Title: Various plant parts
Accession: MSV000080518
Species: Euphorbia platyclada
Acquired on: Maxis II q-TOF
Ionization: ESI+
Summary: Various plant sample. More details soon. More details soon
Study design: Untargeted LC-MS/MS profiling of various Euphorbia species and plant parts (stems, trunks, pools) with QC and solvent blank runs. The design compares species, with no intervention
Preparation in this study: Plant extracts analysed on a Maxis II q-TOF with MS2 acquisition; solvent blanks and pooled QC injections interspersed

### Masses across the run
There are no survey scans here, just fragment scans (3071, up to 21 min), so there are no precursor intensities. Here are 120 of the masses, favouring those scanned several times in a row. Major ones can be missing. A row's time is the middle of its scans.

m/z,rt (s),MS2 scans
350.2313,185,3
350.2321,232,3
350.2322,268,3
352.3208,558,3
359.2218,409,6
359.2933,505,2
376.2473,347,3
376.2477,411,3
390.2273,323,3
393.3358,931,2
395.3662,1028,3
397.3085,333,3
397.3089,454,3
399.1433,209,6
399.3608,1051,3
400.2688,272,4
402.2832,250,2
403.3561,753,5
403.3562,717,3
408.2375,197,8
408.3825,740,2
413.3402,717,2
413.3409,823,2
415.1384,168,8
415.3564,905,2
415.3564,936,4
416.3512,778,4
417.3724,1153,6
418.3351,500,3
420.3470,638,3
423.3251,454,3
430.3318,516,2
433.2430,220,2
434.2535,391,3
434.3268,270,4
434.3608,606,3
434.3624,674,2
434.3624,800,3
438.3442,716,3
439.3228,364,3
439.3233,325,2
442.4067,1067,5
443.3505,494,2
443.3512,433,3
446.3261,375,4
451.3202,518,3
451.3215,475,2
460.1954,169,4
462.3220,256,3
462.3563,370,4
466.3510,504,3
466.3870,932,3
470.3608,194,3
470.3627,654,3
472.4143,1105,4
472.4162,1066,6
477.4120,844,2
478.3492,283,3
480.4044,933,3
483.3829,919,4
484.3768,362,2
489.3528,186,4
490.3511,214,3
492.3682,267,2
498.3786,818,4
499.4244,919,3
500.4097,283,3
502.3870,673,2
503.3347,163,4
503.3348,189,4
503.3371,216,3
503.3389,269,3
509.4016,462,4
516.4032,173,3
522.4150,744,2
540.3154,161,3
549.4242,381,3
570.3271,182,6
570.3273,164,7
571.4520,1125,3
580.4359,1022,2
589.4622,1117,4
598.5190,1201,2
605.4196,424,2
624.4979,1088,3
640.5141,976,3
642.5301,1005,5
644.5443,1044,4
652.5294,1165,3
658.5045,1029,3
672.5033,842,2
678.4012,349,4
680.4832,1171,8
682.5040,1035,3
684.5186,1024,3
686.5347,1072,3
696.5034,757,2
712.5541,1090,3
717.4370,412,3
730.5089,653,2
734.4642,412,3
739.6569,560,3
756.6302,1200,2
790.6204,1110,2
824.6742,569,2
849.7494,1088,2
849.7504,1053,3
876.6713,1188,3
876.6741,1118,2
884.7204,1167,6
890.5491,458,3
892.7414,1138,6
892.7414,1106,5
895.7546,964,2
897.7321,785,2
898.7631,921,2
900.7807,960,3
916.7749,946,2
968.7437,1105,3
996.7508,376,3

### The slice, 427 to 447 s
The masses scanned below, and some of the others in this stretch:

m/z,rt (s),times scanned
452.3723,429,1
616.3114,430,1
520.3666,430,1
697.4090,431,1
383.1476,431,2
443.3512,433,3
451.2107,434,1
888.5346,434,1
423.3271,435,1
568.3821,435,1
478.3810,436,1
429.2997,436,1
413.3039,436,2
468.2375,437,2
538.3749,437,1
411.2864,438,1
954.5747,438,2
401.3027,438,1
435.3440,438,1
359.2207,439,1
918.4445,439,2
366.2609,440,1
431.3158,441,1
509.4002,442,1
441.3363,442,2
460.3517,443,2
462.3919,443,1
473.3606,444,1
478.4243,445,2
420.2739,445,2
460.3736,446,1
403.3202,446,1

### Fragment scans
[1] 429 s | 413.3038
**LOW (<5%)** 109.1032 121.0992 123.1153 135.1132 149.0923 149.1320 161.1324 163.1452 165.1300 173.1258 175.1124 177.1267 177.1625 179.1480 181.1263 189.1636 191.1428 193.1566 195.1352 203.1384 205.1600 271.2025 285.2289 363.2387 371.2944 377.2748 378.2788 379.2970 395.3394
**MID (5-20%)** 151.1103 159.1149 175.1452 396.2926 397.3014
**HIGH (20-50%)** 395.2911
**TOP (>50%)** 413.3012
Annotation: Tentative composition C27H41O3+. May be an in-source fragment.
Fragment ions: 413.3012 = precursor; 395.2911 = C27H39O2+ loss of H2O; 371.2944 = C25H39O2+ loss of C2H2O; 271.2025 = C19H27O+ loss of C8H14O2; 205.1600 = C14H21O+; 193.1566 = C13H21O+; 191.1428 = C13H19O+; 177.1267 = C12H17O+; 175.1124 = C12H15O+; 159.1149 = C12H15+; 151.1103 = C10H15O+; 123.1153 = C9H15+

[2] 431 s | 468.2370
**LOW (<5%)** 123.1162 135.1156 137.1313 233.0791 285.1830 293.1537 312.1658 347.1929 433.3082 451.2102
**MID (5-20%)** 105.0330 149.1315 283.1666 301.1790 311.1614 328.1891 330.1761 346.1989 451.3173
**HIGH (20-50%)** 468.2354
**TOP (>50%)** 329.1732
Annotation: Tentative composition C27H34NO6+.
Fragment ions: 468.2354 = precursor; 346.1989 = C20H28NO4+ loss of C7H6O2; 329.1732 = C20H25O4+ loss of C7H9NO2; 328.1891 = C20H26NO3+ loss of C7H8O3; 311.1614 = C20H23O3+ loss of C7H11NO3; 301.1790 = C19H25O3+ loss of C8H9NO3; 283.1666 = C19H23O2+ loss of C8H11NO4; 233.0791 = C13H13O4+; 105.0330 = C7H5O+

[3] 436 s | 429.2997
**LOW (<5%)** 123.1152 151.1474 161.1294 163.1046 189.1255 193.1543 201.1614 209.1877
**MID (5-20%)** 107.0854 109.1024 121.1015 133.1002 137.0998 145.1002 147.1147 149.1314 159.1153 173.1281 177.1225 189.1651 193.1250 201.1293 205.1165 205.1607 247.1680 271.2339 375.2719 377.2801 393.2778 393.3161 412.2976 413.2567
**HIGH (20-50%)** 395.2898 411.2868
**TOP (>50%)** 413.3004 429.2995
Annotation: Tentative composition C27H41O4+.

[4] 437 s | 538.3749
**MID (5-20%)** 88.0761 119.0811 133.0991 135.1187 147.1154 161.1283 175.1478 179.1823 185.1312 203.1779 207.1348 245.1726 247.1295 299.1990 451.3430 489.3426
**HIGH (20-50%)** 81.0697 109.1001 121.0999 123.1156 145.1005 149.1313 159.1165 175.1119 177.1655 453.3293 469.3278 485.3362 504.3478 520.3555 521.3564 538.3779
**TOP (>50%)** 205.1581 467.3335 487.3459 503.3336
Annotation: Tentative composition C30H52NO7+. This scan alone may not settle the call.
Fragment ions: 538.3779 = precursor; 503.3336 = C30H47O6+ loss of H2O + NH3; 467.3335 = C27H47O6+ loss of C3H5NO; 451.3430 = C27H47O5+ loss of C3H5NO2; 247.1295 = C15H19O3+; 245.1726 = C13H25O4+; 205.1581 = C14H21O+; 185.1312 = C14H17+; 175.1478 = C13H19+; 175.1119 = C12H15O+; 159.1165 = C12H15+; 147.1154 = C11H15+; 145.1005 = C11H13+; 123.1156 = C9H15+; 109.1001 = C8H13+; 88.0761 = C4H10NO+; 81.0697 = C6H9+

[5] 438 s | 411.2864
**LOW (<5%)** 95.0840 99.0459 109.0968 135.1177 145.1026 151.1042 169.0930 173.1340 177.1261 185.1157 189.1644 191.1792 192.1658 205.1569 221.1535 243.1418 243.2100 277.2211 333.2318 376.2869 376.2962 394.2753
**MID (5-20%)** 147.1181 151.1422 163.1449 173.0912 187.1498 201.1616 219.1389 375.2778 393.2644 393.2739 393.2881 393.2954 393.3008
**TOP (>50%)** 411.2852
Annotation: Tentative composition C27H39O3+. May be an in-source fragment.

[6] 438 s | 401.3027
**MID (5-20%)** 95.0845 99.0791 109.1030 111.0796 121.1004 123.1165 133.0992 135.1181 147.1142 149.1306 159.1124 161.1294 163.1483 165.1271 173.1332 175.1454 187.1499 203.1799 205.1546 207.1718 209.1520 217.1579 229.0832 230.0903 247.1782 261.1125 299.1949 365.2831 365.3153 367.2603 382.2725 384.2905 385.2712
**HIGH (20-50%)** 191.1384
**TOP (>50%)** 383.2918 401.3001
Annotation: Tentative composition C26H41O3+.
Fragment ions: 401.3001 = precursor; 385.2712 = C25H37O3+ loss of CH4; 383.2918 = C26H39O2+ loss of H2O; 367.2603 = C25H35O2+; 365.2831 = C26H37O+ loss of 2 H2O; 217.1579 = C15H21O+ loss of C11H20O2; 209.1520 = C13H21O2+ loss of C13H20O; 207.1718 = C14H23O+ loss of C12H18O2; 187.1499 = C14H19+; 173.1332 = C13H17+; 165.1271 = C11H17O+; 163.1483 = C12H19+; 135.1181 = C10H15+; 123.1165 = C9H15+; 111.0796 = C7H11O+; 99.0791 = C6H11O+; 95.0845 = C7H11+

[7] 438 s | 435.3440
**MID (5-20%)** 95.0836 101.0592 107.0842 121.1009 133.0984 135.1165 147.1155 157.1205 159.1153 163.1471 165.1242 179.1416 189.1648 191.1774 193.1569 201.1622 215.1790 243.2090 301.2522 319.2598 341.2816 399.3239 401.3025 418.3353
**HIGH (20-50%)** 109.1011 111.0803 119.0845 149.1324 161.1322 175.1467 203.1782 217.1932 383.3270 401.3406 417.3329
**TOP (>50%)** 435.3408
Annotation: The ion is C27H47O4+.
Fragment ions: 435.3408 = precursor; 417.3329 = C27H45O3+ loss of H2O; 401.3025 = C26H41O3+; 399.3239 = C27H43O2+ loss of 2 H2O; 341.2816 = C24H37O+; 319.2598 = C21H35O2+ loss of C6H12O2; 301.2522 = C21H33O+ loss of C6H14O3; 243.2090 = C18H27+ loss of C9H20O4; 215.1790 = C16H23+; 201.1622 = C15H21+; 193.1569 = C13H21O+; 179.1416 = C12H19O+; 175.1467 = C13H19+; 163.1471 = C12H19+; 159.1153 = C12H15+; 157.1205 = C9H17O2+; 147.1155 = C11H15+; 135.1165 = C10H15+; 119.0845 = C9H11+; 111.0803 = C7H11O+; 109.1011 = C8H13+; 107.0842 = C8H11+; 101.0592 = C5H9O2+; 95.0836 = C7H11+

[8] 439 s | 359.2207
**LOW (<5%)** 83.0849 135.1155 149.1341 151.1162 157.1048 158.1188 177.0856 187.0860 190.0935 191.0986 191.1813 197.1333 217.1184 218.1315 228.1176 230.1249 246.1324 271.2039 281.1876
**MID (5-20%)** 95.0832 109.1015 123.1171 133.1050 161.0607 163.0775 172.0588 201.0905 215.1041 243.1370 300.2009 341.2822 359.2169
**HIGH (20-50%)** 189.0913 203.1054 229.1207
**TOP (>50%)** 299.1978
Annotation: C22H31O4+; most likely C22H30O4 as [M+H]+. No structure assigned.
Possible structures (probability): CC(=O)OC1CC2C(C)C3=CC(=O)OC3=CC2C2(C)CCCC(C)(C)C12 as [M+H]+ 0.10; CC(=O)OC1CCC2(C)C3CC4OC(=O)C(C)=C4C=C3CCC2C1(C)C as [M+H]+ 0.05; CC(=O)OCC1(C)CCCC2(C)C3CC4(O)OC(=O)C=C4C(C)C3CCC12 as [M+H-H2O]+ 0.03; not listed 0.82
Fragment ions: 359.2169 = precursor; 299.1978 = C20H27O2+ loss of C2H4O2; 271.2039 = C19H27O+ loss of C3H4O3; 243.1370 = C16H19O2+ loss of C6H12O2; 229.1207 = C15H17O2+ loss of C7H14O2; 215.1041 = C14H15O2+ loss of C8H16O2; 203.1054 = C13H15O2+ loss of C9H16O2; 201.0905 = C13H13O2+ loss of C9H18O2; 197.1333 = C15H17+ loss of C7H14O4; 189.0913 = C12H13O2+ loss of C10H18O2; 161.0607 = C10H9O2+ loss of C12H22O2; 123.1171 = C9H15+; 109.1015 = C8H13+

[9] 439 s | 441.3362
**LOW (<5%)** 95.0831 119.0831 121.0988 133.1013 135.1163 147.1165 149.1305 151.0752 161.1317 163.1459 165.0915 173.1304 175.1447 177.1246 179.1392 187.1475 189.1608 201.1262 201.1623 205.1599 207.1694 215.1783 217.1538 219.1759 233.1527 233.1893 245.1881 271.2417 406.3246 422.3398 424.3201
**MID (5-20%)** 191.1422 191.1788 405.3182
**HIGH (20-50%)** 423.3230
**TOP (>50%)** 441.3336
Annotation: C29H45O3+; most likely C29H44O3 as [M+H]+. No structure assigned.
Fragment ions: 441.3336 = precursor; 423.3230 = C29H43O2+ loss of H2O; 405.3182 = C29H41O+ loss of 2 H2O; 271.2417 = C20H31+ loss of C9H14O3; 245.1881 = C17H25O+ loss of C12H20O2; 233.1893 = C16H25O+; 233.1527 = C15H21O2+; 219.1759 = C15H23O+; 215.1783 = C16H23+; 205.1599 = C14H21O+; 201.1623 = C15H21+; 201.1262 = C14H17O+; 191.1422 = C13H19O+; 187.1475 = C14H19+; 173.1304 = C13H17+; 165.0915 = C10H13O2+; 163.1459 = C12H19+; 151.0752 = C9H11O2+; 147.1165 = C11H15+; 135.1163 = C10H15+

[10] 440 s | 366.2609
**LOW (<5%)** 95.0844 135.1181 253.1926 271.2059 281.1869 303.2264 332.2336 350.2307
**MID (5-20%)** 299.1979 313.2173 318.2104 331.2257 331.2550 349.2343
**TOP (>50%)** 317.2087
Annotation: Neutral losses: NH3 to 349.2343, H2O + NH3 to 331.2257. Ranked ion formulas (unconfirmed): C21H36NO4+, score 0.43; C16H36N3O6+, score 0.25. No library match.

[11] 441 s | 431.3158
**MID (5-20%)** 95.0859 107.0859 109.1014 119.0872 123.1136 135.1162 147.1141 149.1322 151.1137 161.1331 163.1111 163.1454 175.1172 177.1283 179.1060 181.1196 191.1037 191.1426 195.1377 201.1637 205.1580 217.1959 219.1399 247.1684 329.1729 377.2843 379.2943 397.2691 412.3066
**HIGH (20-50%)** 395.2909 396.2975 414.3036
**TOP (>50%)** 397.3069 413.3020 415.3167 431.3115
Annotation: Tentative composition C27H43O4+.

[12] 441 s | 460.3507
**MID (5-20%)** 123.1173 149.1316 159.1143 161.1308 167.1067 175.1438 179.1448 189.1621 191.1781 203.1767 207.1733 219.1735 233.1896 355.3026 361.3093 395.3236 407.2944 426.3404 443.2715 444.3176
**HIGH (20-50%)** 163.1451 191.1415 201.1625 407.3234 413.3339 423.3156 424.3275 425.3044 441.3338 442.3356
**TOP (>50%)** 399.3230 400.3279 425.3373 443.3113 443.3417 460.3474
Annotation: Neutral losses: 2 H2O to 424.3275, C2H4O2 to 400.3279. By mass alone: 123.1173 C9H15+. Formula: undetermined. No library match.

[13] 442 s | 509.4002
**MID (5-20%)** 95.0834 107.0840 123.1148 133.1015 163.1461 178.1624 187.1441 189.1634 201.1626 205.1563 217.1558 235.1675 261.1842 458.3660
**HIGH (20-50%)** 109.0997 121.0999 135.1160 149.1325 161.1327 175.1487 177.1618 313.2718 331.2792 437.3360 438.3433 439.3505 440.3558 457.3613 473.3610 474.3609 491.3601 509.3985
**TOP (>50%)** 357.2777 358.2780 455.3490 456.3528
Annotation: Neutral losses: H2O + NH3 to 474.3609. Ranked ion formulas (unconfirmed): C28H53N4O4+, score 0.12; C29H53N2O5+, score 0.10. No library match.

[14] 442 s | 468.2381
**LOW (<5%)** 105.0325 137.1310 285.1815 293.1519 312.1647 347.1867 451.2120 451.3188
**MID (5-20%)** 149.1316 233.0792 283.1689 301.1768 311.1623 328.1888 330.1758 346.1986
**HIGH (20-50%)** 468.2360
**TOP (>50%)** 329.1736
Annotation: Tentative composition C27H34NO6+.
Fragment ions: 468.2360 = precursor; 346.1986 = C20H28NO4+ loss of C7H6O2; 329.1736 = C20H25O4+ loss of C7H9NO2; 328.1888 = C20H26NO3+ loss of C7H8O3; 311.1623 = C20H23O3+ loss of C7H11NO3; 301.1768 = C19H25O3+ loss of C8H9NO3; 283.1689 = C19H23O2+ loss of C8H11NO4; 233.0792 = C13H13O4+; 105.0325 = C7H5O+

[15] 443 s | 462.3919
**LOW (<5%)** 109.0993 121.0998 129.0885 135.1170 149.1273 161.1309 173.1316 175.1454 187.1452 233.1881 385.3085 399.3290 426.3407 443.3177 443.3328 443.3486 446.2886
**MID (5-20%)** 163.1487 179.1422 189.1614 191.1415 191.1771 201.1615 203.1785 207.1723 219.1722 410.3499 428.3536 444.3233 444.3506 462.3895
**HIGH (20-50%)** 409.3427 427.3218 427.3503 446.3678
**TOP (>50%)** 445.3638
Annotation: C29H52NO3+; most likely C29H48O3 as [M+NH4]+. No structure assigned.
Fragment ions: 462.3895 = precursor; 445.3638 = C29H49O3+ loss of NH3; 409.3427 = C29H45O+ loss of 2 H2O + NH3; 219.1722 = C15H23O+; 207.1723 = C14H23O+; 201.1615 = C15H21+; 191.1415 = C13H19O+; 179.1422 = C12H19O+; 163.1487 = C12H19+

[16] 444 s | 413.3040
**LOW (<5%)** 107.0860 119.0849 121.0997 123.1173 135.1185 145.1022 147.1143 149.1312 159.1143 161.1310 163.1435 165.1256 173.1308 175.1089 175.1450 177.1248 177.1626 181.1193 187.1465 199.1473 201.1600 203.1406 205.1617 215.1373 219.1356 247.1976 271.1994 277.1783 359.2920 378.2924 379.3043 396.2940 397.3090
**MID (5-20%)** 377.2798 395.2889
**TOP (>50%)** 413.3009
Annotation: Tentative composition C27H41O3+.
Fragment ions: 413.3009 = precursor; 395.2889 = C27H39O2+ loss of H2O; 377.2798 = C27H37O+ loss of 2 H2O; 359.2920 = C24H39O2+ loss of C3H2O; 277.1783 = C17H25O3+ loss of C10H16; 219.1356 = C14H19O2+ loss of C13H22O; 203.1406 = C14H19O+; 199.1473 = C15H19+; 187.1465 = C14H19+; 173.1308 = C13H17+; 165.1256 = C11H17O+; 145.1022 = C11H13+; 123.1173 = C9H15+; 119.0849 = C9H11+; 107.0860 = C8H11+

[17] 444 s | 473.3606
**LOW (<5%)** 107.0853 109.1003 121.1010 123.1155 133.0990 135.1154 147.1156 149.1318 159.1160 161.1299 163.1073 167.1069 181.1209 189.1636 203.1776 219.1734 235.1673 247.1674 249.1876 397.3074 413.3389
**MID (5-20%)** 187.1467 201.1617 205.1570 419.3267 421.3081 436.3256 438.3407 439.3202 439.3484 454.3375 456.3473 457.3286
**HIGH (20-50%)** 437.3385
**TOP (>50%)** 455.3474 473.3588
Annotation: The ion is C30H49O4+. This scan alone may not settle the call.
Fragment ions: 473.3588 = precursor; 457.3286 = C29H45O4+ loss of CH4; 455.3474 = C30H47O3+ loss of H2O; 439.3202 = C29H43O3+; 437.3385 = C30H45O2+ loss of 2 H2O; 421.3081 = C29H41O2+; 419.3267 = C30H43O+ loss of 3 H2O; 413.3389 = C28H45O2+ loss of C2H4O2; 397.3074 = C27H41O2+ loss of C3H8O2; 247.1674 = C16H23O2+; 235.1673 = C15H23O2+; 219.1734 = C15H23O+; 205.1570 = C14H21O+; 201.1617 = C15H21+; 187.1467 = C14H19+; 181.1209 = C11H17O2+; 167.1069 = C10H15O2+; 159.1160 = C12H15+; 147.1156 = C11H15+; 135.1154 = C10H15+; 123.1155 = C9H15+; 109.1003 = C8H13+; 107.0853 = C8H11+

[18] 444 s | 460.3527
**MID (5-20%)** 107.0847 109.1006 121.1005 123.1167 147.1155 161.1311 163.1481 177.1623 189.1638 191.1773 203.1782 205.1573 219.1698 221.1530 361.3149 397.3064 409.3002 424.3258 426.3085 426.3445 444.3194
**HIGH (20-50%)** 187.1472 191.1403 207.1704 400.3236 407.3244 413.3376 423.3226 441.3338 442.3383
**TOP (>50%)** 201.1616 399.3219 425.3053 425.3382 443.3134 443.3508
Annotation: Neutral losses: H2O to 442.3383. Ranked ion formulas (unconfirmed): C27H46N3O3+, score 0.49. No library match.

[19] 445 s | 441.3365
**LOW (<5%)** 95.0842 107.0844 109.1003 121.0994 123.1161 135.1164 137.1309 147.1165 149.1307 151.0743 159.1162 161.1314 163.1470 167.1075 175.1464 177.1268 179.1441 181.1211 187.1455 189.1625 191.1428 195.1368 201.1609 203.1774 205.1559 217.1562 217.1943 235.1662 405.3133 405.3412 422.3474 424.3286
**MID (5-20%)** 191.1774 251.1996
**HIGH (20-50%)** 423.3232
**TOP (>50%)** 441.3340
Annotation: C29H45O3+; most likely C29H44O3 as [M+H]+. No structure assigned.
Fragment ions: 441.3340 = precursor; 423.3232 = C29H43O2+ loss of H2O; 405.3133 = C29H41O+ loss of 2 H2O; 251.1996 = C16H27O2+ loss of C13H18O; 235.1662 = C15H23O2+; 217.1562 = C15H21O+; 205.1559 = C14H21O+; 195.1368 = C12H19O2+; 191.1428 = C13H19O+; 181.1211 = C11H17O2+; 179.1441 = C12H19O+; 177.1268 = C12H17O+; 175.1464 = C13H19+; 167.1075 = C10H15O2+; 163.1470 = C12H19+; 159.1162 = C12H15+; 151.0743 = C9H11O2+; 147.1165 = C11H15+; 135.1164 = C10H15+; 123.1161 = C9H15+; 109.1003 = C8H13+; 107.0844 = C8H11+; 95.0842 = C7H11+

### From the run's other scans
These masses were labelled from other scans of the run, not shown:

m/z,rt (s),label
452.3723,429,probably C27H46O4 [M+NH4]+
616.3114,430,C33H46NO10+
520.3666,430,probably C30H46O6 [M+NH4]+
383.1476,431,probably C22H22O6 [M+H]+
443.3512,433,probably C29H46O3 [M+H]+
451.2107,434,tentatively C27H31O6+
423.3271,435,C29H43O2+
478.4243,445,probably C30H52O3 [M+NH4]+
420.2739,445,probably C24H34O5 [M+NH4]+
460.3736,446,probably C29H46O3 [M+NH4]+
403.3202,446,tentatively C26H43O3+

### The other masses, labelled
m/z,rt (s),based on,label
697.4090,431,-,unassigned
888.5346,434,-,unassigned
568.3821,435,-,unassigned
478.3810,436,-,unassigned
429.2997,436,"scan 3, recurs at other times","tentatively C27H41O4+ (perhaps background, or a peak's tail)"
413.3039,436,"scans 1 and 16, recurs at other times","tentatively C27H41O3+ (perhaps background, or a peak's tail)"
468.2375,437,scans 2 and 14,tentatively C27H34NO6+
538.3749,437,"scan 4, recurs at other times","tentatively C30H52NO7+ (perhaps background, or a peak's tail)"
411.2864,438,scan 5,tentatively C27H39O3+
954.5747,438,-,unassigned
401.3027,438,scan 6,tentatively C26H41O3+
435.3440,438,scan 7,C27H47O4+
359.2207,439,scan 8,probably C22H30O4 [M+H]+
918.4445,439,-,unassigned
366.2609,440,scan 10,unassigned
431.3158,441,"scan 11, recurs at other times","tentatively C27H43O4+ (perhaps background, or a peak's tail)"
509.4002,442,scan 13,unassigned
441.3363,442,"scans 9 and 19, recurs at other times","probably C29H44O3 [M+H]+ (perhaps background, or a peak's tail)"
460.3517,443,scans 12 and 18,unassigned
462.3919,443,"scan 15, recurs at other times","probably C29H48O3 [M+NH4]+ (perhaps background, or a peak's tail)"
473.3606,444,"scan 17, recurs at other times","probably C30H49O4+ (perhaps background, or a peak's tail)"